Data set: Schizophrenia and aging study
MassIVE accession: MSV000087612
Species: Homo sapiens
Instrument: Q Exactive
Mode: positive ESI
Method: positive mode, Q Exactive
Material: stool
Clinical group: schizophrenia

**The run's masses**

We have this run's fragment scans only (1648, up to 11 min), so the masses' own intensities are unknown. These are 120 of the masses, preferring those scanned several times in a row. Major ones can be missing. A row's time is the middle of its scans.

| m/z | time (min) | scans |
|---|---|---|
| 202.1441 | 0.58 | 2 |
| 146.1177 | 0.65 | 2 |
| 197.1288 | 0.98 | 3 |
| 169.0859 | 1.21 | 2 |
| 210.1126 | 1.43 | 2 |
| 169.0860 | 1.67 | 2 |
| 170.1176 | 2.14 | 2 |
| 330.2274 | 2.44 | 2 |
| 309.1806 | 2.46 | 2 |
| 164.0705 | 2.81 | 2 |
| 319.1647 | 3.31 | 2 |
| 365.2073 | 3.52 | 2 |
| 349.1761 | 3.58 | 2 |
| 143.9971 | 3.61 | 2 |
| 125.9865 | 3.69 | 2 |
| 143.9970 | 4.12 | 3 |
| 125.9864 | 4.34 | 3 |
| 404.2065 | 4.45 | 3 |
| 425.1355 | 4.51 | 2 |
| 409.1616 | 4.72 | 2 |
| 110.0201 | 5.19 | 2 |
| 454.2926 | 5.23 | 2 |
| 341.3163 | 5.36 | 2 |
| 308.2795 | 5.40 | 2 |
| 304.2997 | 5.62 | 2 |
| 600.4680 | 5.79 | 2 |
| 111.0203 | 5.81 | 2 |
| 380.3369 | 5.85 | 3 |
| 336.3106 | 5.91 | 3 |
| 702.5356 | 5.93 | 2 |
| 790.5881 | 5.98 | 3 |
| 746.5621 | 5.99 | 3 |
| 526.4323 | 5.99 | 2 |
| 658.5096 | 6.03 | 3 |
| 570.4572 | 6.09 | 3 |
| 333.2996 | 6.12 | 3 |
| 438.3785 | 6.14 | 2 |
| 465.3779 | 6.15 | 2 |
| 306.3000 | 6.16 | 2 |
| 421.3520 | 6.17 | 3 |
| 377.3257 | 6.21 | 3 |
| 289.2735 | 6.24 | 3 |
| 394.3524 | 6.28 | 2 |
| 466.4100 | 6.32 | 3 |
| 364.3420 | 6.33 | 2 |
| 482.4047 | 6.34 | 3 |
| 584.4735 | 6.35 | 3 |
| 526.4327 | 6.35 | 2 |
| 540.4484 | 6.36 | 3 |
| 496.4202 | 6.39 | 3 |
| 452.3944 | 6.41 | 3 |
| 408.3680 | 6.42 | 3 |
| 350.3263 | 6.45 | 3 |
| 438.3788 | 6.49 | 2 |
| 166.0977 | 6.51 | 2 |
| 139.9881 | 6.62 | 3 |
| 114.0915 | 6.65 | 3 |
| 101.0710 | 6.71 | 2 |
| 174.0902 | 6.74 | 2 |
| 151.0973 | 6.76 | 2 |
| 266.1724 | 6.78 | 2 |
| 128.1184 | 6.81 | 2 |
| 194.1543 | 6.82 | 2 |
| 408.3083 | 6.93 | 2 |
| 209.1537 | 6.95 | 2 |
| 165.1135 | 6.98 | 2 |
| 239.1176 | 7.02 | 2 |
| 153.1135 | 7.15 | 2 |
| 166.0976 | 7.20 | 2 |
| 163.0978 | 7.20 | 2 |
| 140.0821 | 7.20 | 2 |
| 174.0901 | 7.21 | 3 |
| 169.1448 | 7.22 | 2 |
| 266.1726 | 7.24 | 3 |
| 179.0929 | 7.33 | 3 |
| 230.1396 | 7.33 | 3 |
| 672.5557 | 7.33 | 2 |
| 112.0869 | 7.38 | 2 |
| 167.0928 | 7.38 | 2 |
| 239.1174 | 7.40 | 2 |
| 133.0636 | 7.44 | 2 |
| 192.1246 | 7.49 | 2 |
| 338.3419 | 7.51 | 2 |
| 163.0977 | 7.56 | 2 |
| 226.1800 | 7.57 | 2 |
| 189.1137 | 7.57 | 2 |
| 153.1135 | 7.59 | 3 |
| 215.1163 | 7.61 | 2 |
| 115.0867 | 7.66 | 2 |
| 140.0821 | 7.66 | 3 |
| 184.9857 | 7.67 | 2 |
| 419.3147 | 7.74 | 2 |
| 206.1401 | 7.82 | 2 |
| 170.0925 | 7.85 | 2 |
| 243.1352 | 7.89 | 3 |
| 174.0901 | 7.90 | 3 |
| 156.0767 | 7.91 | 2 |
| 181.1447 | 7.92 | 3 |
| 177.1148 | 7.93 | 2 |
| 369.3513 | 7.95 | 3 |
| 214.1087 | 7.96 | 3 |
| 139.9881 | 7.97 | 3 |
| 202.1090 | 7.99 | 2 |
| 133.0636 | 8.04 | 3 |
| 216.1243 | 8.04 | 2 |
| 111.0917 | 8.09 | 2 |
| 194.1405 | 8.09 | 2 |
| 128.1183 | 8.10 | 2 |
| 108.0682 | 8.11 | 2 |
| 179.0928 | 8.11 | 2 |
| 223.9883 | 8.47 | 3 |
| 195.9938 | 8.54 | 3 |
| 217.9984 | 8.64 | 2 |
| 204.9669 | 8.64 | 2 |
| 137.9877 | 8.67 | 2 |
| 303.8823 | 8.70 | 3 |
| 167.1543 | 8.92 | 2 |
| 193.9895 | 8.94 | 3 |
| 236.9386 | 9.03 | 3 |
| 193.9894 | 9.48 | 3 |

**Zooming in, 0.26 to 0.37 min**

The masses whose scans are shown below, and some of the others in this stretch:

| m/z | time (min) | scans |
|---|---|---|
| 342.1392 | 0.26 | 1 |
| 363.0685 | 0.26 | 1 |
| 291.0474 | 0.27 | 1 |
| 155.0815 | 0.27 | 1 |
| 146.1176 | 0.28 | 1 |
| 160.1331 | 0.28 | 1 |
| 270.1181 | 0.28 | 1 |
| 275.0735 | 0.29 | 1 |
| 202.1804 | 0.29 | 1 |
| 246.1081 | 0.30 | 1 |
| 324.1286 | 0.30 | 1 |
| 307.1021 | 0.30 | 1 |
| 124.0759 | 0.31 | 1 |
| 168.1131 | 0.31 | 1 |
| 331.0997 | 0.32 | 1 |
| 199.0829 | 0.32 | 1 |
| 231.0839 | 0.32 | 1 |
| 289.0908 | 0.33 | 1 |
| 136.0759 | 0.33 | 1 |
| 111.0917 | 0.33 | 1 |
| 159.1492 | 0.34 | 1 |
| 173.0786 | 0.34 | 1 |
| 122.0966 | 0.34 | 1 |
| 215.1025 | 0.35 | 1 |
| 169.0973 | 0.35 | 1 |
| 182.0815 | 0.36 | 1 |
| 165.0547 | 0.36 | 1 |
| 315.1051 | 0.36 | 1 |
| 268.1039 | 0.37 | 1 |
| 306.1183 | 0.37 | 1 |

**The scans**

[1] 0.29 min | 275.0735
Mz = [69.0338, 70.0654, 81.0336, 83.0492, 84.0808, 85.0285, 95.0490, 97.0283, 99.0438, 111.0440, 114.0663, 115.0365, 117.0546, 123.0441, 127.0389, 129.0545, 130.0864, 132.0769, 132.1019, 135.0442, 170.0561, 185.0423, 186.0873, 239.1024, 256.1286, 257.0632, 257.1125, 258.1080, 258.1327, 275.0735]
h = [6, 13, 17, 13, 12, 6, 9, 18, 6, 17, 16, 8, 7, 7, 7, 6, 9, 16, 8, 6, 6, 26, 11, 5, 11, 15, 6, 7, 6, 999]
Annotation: Mass differences fit H2O to 257.0632. Fragments with one fitting formula: 170.0561 C6H8N3O3+, 129.0545 C6H9O3+, 123.0441 C7H7O2+, 117.0546 C5H9O3+, 114.0663 C4H8N3O+, 111.0440 C6H7O2+, 99.0438 C5H7O2+, 97.0283 C5H5O2+, 95.0490 C6H7O+, 85.0285 C4H5O2+, 84.0808 C5H10N+, 83.0492 C5H7O+, 81.0336 C5H5O+, 70.0654 C4H8N+, 69.0338 C4H5O+. Commonly read as 84.0808 (lysine or pipecolate immonium), 70.0654 (proline immonium), though other structures fit. No confident formula. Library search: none.

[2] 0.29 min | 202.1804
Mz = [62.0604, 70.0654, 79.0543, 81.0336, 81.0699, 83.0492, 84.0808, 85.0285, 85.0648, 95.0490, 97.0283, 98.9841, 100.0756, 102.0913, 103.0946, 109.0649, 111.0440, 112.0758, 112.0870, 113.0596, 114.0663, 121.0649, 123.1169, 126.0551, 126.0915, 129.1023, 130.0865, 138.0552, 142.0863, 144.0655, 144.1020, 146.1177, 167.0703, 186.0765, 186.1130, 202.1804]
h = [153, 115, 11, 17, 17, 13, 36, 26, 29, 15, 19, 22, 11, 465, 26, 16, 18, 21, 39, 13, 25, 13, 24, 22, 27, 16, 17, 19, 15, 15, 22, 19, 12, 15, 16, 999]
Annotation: Ion formula C11H24NO2+; adduct and structure open. Confidence 0.97.
Peaks:
  62.0604 = C2H8NO+
  70.0654 = C4H8N+
  84.0808 = C5H10N+
  85.0285 = C4H5O2+
  85.0648 = C5H9O+
  102.0913 = C5H12NO+
  123.1169 = C9H15+
  144.1020 = C7H14NO2+ (C4H10 lost)
  146.1177 = C7H16NO2+ (C4H8 lost)
  202.1804 = precursor

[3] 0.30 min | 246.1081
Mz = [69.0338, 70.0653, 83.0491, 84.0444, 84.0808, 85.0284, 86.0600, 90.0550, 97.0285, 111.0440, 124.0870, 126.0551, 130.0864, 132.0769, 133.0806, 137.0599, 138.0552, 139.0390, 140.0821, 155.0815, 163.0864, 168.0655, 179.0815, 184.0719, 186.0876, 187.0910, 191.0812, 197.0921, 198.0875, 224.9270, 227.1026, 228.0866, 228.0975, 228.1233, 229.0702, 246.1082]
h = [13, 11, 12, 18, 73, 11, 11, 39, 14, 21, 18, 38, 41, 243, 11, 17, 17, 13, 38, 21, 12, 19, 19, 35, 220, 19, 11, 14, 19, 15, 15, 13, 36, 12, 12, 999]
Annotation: Ion formula C9H16N3O5+; adduct and structure open. Confidence 0.97.
Peaks:
  69.0338 = C4H5O+
  70.0653 = C4H8N+
  83.0491 = C5H7O+
  84.0444 = C4H6NO+
  84.0808 = C5H10N+
  85.0284 = C4H5O2+
  86.0600 = C4H8NO+
  90.0550 = C3H8NO2+
  97.0285 = C5H5O2+
  111.0440 = C6H7O2+
  124.0870 = C6H10N3+
  126.0551 = C6H8NO2+
  130.0864 = C6H12NO2+
  132.0769 = C4H10N3O2+
  137.0599 = C8H9O2+
  138.0552 = C7H8NO2+
  139.0390 = C7H7O3+
  140.0821 = C6H10N3O+
  155.0815 = C7H11N2O2+ (C2H5NO3 lost)
  168.0655 = C8H10NO3+ (CH6N2O2 lost)
  184.0719 = C7H10N3O3+ (C2H6O2 lost)
  186.0876 = C7H12N3O3+ (C2H4O2 lost)
  198.0875 = C8H12N3O3+ (CH4O2 lost)
  228.0975 = C9H14N3O4+ (H2O lost)
  246.1082 = precursor

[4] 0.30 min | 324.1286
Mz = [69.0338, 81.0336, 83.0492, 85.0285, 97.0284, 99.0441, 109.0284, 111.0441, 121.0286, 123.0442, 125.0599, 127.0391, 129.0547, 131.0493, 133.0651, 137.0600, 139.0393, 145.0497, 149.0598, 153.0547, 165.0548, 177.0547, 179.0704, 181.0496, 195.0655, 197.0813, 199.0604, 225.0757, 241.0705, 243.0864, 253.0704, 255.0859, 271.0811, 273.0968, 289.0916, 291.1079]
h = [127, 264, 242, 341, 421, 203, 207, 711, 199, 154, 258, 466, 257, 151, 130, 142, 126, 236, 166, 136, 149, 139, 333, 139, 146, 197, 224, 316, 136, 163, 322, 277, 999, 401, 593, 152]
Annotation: Likely formula C12H18O9 ([M+NH4]+, ion C12H22NO9+). Confidence 0.94.
Peaks:
  69.0338 = C4H5O+
  81.0336 = C5H5O+
  83.0492 = C5H7O+
  85.0285 = C4H5O2+
  97.0284 = C5H5O2+
  99.0441 = C5H7O2+
  109.0284 = C6H5O2+
  111.0441 = C6H7O2+
  121.0286 = C7H5O2+
  123.0442 = C7H7O2+
  125.0599 = C7H9O2+
  127.0391 = C6H7O3+
  129.0547 = C6H9O3+
  131.0493 = C9H7O+
  133.0651 = C9H9O+
  137.0600 = C8H9O2+
  139.0393 = C7H7O3+
  145.0497 = C6H9O4+
  149.0598 = C9H9O2+
  153.0547 = C8H9O3+
  165.0548 = C9H9O3+
  177.0547 = C10H9O3+
  179.0704 = C10H11O3+
  181.0496 = C9H9O4+
  195.0655 = C10H11O4+
  197.0813 = C10H13O4+
  199.0604 = C9H11O5+
  225.0757 = C11H13O5+
  241.0705 = C11H13O6+
  243.0864 = C11H15O6+
  253.0704 = C12H13O6+
  271.0811 = C12H15O7+ (2 H2O + NH3 lost)
  289.0916 = C12H17O8+ (H2O + NH3 lost)

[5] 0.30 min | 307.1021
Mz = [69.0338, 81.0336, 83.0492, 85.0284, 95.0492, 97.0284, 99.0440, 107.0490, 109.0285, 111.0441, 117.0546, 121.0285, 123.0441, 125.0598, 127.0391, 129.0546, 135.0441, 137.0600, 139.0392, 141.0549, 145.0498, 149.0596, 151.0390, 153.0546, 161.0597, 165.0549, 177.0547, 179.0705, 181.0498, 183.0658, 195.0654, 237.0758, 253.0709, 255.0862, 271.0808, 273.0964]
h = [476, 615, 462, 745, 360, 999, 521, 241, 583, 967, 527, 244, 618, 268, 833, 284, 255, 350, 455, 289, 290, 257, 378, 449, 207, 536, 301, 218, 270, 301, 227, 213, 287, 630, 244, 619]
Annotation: Appears at about the same time as scan 4, and together they fit one molecule, C12H18O9, as [M+NH4]+ there and [M+H]+ here. So this ion is probably C12H19O9+.
Peaks:
  69.0338 = C4H5O+
  81.0336 = C5H5O+
  83.0492 = C5H7O+
  85.0284 = C4H5O2+
  95.0492 = C6H7O+
  97.0284 = C5H5O2+
  99.0440 = C5H7O2+
  107.0490 = C7H7O+
  109.0285 = C6H5O2+
  111.0441 = C6H7O2+
  117.0546 = C5H9O3+
  121.0285 = C7H5O2+
  123.0441 = C7H7O2+
  125.0598 = C7H9O2+
  127.0391 = C6H7O3+
  129.0546 = C6H9O3+
  135.0441 = C8H7O2+
  137.0600 = C8H9O2+
  139.0392 = C7H7O3+
  141.0549 = C7H9O3+
  145.0498 = C6H9O4+
  149.0596 = C9H9O2+
  151.0390 = C8H7O3+
  153.0546 = C8H9O3+
  161.0597 = C10H9O2+
  165.0549 = C9H9O3+
  177.0547 = C10H9O3+
  179.0705 = C10H11O3+
  181.0498 = C9H9O4+
  183.0658 = C9H11O4+
  195.0654 = C10H11O4+
  253.0709 = C12H13O6+ (3 H2O lost)
  271.0808 = C12H15O7+ (2 H2O lost)

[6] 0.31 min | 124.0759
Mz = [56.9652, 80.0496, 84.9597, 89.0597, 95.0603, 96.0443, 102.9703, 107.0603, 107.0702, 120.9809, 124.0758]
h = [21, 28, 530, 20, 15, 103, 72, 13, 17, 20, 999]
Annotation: Ion formula C7H10NO+; adduct and structure open. This scan alone may not settle the call.

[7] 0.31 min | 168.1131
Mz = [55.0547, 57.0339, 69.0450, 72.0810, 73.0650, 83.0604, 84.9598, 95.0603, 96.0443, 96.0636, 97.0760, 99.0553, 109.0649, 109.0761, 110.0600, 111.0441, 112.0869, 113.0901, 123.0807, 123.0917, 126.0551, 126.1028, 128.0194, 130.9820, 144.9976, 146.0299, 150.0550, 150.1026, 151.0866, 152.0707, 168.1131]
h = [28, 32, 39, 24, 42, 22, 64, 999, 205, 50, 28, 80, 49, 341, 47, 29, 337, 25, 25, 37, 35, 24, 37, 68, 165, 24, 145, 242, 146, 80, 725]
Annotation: C8H13N3O, [M+H]+: CCC(=O)NCCc1c[nH]cn1 or an isomer (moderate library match).
Peaks:
  57.0339 = C3H5O+
  83.0604 = C4H7N2+ (C4H7NO lost)
  95.0603 = C5H7N2+ (C3H7NO lost)
  96.0443 = C5H6NO+ (C3H8N2 lost)
  109.0761 = C6H9N2+ (C2H5NO lost)
  110.0600 = C6H8NO+ (C2H6N2 lost)
  112.0869 = C5H10N3+ (C3H4O lost)
  123.0917 = C7H11N2+ (CH3NO lost)
  126.1028 = C6H12N3+ (C2H2O lost)
  150.1026 = C8H12N3+ (H2O lost)
  151.0866 = C8H11N2O+ (NH3 lost)
  168.1131 = precursor

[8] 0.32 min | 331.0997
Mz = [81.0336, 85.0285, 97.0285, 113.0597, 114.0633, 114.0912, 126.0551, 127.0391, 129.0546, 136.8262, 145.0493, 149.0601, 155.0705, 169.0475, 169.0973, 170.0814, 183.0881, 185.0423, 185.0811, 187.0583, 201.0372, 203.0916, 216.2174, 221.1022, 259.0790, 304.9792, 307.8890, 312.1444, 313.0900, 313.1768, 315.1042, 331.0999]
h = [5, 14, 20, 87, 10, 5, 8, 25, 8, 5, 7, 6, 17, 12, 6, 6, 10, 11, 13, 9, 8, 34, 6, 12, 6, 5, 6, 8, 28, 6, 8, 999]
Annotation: Ion formula probably C12H20NaO9+. Confidence 0.89.
Peaks:
  81.0336 = C5H5O+
  85.0285 = C4H5O2+
  97.0285 = C5H5O2+
  113.0597 = C6H9O2+
  127.0391 = C6H7O3+
  129.0546 = C6H9O3+
  145.0493 = C6H9O4+
  149.0601 = C9H9O2+
  155.0705 = C8H11O3+
  169.0475 = C6H10NaO4+
  185.0423 = C6H10NaO5+
  185.0811 = C9H13O4+
  187.0583 = C6H12NaO5+
  201.0372 = C6H10NaO6+
  203.0916 = C9H15O5+
  221.1022 = C9H17O6+
  259.0790 = C9H16NaO7+ (C3H4O2 lost)
  313.0900 = C12H18NaO8+ (H2O lost)
  331.0999 = precursor

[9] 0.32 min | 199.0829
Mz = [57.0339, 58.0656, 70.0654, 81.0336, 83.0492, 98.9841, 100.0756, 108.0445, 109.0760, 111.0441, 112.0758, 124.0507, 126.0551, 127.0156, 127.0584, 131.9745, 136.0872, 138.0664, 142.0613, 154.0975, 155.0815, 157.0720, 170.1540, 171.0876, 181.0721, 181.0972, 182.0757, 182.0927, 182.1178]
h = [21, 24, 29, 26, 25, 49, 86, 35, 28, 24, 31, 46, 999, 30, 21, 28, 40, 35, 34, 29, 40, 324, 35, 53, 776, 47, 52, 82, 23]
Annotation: Likely formula C7H10N4O3 ([M+H]+, ion C7H11N4O3+). Confidence 0.95.
Candidates for C7H10N4O3 [M+H]+, with the chance of each:
  0.34 5-Acetylamino-6-amino-3-methyluracil, CC(=O)Nc1c(N)[nH]c(=O)n(C)c1=O
  0.05 6-Amino-5-formamido-1,3-dimethyluracil, Cn1c(N)c(NC=O)c(=O)n(C)c1=O
  0.61 other
Peaks:
  100.0756 = C5H10NO+ (C2HN3O2 lost)
  124.0507 = C5H6N3O+ (C2H5NO2 lost)
  126.0551 = C6H8NO2+ (CH3N3O lost)
  157.0720 = C5H9N4O2+ (C2H2O lost)
  171.0876 = C6H11N4O2+ (CO lost)
  181.0721 = C7H9N4O2+ (H2O lost)

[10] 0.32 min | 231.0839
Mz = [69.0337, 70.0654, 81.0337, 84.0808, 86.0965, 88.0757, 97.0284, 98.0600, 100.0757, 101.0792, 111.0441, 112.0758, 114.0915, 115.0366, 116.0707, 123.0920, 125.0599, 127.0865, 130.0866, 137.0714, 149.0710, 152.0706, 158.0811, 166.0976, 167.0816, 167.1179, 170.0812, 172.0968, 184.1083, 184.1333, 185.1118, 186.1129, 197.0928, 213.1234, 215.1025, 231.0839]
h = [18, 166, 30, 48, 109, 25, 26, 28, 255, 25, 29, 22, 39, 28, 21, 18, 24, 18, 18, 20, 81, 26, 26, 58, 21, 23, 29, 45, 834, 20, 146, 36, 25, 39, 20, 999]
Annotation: Fragments with one fitting formula: 166.0976 C8H12N3O+, 100.0757 C5H10NO+, 84.0808 C5H10N+, 70.0654 C4H8N+. Commonly read as 70.0654 (proline immonium), though other structures fit. No confident formula. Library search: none.

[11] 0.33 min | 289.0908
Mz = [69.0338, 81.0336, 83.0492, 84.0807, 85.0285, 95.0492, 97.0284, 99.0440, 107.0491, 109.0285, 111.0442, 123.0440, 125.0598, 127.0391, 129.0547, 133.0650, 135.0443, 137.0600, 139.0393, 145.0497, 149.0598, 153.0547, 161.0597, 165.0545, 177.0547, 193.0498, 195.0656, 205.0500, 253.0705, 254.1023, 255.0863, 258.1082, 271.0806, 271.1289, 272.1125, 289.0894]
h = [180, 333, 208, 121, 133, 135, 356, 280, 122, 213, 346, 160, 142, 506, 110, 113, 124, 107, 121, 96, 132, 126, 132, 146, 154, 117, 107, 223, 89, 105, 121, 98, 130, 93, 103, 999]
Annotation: Elutes with scan 4, and the two masses fit one molecule, C12H18O9, as [M+NH4]+ there and [M+H-H2O]+ here. From this scan alone: Mass differences fit H2O to 271.0806, 2 H2O to 253.0705, C6H10O5 to 127.0391, C6H12O6 to 109.0285. Fragments with one fitting formula: 153.0547 C8H9O3+, 145.0497 C6H9O4+, 139.0393 C7H7O3+, 137.0600 C8H9O2+, 129.0547 C6H9O3+, 127.0391 C6H7O3+, 125.0598 C7H9O2+, 123.0440 C7H7O2+, 111.0442 C6H7O2+, 109.0285 C6H5O2+, 107.0491 C7H7O+, 99.0440 C5H7O2+, 97.0284 C5H5O2+, 95.0492 C6H7O+, 85.0285 C4H5O2+, 84.0807 C5H10N+, 83.0492 C5H7O+, 81.0336 C5H5O+, 69.0338 C4H5O+. Commonly read as 84.0807 (lysine or pipecolate immonium), though other structures fit. No confident formula. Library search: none.

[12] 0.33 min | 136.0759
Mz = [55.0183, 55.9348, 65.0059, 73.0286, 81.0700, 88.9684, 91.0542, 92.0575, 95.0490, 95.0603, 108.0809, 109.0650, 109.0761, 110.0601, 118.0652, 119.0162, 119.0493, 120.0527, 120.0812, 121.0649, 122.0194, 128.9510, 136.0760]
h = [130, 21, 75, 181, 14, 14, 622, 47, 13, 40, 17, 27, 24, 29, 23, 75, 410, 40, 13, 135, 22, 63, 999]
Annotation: Ion formula C8H10NO+; adduct and structure open. May be an in-source fragment. Confidence 1.00.
Peaks:
  55.0183 = C3H3O+ (C5H7N lost)
  91.0542 = C7H7+ (CH3NO lost)
  109.0650 = C7H9O+ (HCN lost)
  110.0601 = C6H8NO+ (C2H2 lost)
  119.0493 = C8H7O+ (NH3 lost)
  136.0760 = precursor

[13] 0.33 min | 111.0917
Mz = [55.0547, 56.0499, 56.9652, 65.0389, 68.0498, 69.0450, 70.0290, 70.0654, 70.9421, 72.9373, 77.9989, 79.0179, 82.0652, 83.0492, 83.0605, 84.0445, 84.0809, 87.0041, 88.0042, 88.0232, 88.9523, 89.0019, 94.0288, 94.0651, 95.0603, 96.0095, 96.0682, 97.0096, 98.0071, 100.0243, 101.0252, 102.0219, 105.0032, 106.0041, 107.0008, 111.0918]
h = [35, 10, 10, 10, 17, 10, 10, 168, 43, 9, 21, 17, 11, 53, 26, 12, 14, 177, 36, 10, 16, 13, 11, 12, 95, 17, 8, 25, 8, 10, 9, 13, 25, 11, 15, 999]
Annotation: Ion formula probably C6H11N2+. May be an in-source fragment.

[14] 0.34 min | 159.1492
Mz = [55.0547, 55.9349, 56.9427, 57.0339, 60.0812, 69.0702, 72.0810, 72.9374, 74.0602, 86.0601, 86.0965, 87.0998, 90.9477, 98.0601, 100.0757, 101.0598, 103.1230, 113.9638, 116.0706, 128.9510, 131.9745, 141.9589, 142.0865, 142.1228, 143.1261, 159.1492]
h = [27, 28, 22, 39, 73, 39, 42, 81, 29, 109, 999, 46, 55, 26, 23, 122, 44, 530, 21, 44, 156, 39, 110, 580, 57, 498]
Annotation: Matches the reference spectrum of C3:0 Cadaverine. Formula C8H18N2O, ion [M+H]+, structure C(N)CCCCNC(=O)CC.
Peaks:
  57.0339 = C3H5O+
  69.0702 = C5H9+ (C3H10N2O lost)
  72.0810 = C4H10N+ (piece *CCCCN)
  74.0602 = C3H8NO+ (C5H11N lost)
  86.0601 = C4H8NO+ (piece *CNC(=O)CC)
  86.0965 = C5H12N+ (piece *CCCCCN)
  100.0757 = C5H10NO+ (piece *CCNC(=O)CC)
  103.1230 = C5H15N2+ (piece *NCCCCCN)
  142.1228 = C8H16NO+ (NH3 lost)
  159.1492 = precursor

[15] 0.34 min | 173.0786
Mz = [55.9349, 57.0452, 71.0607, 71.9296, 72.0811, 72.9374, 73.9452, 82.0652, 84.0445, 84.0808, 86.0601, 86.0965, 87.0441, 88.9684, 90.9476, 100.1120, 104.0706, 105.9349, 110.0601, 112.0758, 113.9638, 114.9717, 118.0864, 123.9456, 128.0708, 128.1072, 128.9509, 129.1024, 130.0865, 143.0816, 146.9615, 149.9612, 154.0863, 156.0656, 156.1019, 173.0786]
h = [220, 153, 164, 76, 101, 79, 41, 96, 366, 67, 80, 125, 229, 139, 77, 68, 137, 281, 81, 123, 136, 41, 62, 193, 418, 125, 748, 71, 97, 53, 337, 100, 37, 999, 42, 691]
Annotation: Likely inorganic or metal-containing ion. This scan alone may not settle the call. Confidence 0.78.

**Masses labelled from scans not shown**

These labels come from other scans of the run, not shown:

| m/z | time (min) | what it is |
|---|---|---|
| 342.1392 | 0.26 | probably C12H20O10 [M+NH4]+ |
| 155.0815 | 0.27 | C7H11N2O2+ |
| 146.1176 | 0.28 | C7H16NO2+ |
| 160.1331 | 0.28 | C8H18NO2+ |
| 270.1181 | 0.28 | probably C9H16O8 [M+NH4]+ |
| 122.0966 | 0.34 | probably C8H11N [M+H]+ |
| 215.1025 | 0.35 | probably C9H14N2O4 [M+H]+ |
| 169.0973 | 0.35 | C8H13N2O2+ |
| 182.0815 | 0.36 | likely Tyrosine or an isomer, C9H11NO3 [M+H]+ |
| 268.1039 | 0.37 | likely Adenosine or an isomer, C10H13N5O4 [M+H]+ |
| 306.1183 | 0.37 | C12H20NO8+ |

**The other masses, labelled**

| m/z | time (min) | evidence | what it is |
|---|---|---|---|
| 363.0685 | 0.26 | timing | probably [M+K]+ of the molecule that gives 342.1392 (C12H20O10) |
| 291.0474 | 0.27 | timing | probably [M+K]+ of the molecule that gives 270.1181 (C9H16O8) |
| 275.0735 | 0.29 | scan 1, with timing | probably [M+Na]+ of the molecule that gives 270.1181 (C9H16O8) |
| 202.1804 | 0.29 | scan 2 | C11H24NO2+ |
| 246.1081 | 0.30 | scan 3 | C9H16N3O5+ |
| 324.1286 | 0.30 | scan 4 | probably C12H18O9 [M+NH4]+ |
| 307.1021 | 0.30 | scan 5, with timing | probably [M+H-H2O]+ of the molecule that gives 342.1392 (C12H20O10) |
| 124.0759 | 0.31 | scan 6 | probably C7H10NO+ |
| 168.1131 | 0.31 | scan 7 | tentatively CCC(=O)NCCc1c[nH]cn1 or an isomer, C8H13N3O [M+H]+ |
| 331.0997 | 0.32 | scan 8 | tentatively C12H20NaO9+ |
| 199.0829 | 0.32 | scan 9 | probably C7H10N4O3 [M+H]+ |
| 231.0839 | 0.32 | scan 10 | unassigned |
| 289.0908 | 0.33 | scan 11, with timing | probably [M+H-2H2O]+ of the molecule that gives 342.1392 (C12H20O10) |
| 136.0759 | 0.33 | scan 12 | C8H10NO+ |
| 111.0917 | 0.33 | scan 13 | tentatively C6H11N2+ |
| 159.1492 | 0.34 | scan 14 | putatively C3:0 Cadaverine, C8H18N2O [M+H]+ |
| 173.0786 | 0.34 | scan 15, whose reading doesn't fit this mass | unassigned |
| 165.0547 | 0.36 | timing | probably [M+H-NH3]+ of the molecule that gives 182.0815 (likely Tyrosine or an isomer) |
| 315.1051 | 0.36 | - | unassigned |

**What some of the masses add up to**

- At 0.26 min, 4 masses probably come from one molecule, C12H20O10: 342.1392 [M+NH4]+, 363.0685 [M+K]+, 307.1021 [M+H-H2O]+ and 289.0908 [M+H-2H2O]+.
- At 0.28 min, 3 masses probably come from one molecule, C9H16O8: 270.1181 [M+NH4]+, 275.0735 [M+Na]+ and 291.0474 [M+K]+.
- At 0.36 min, 2 masses probably come from one molecule, likely Tyrosine or an isomer (C9H11NO3): 182.0815 [M+H]+ and 165.0547 [M+H-NH3]+.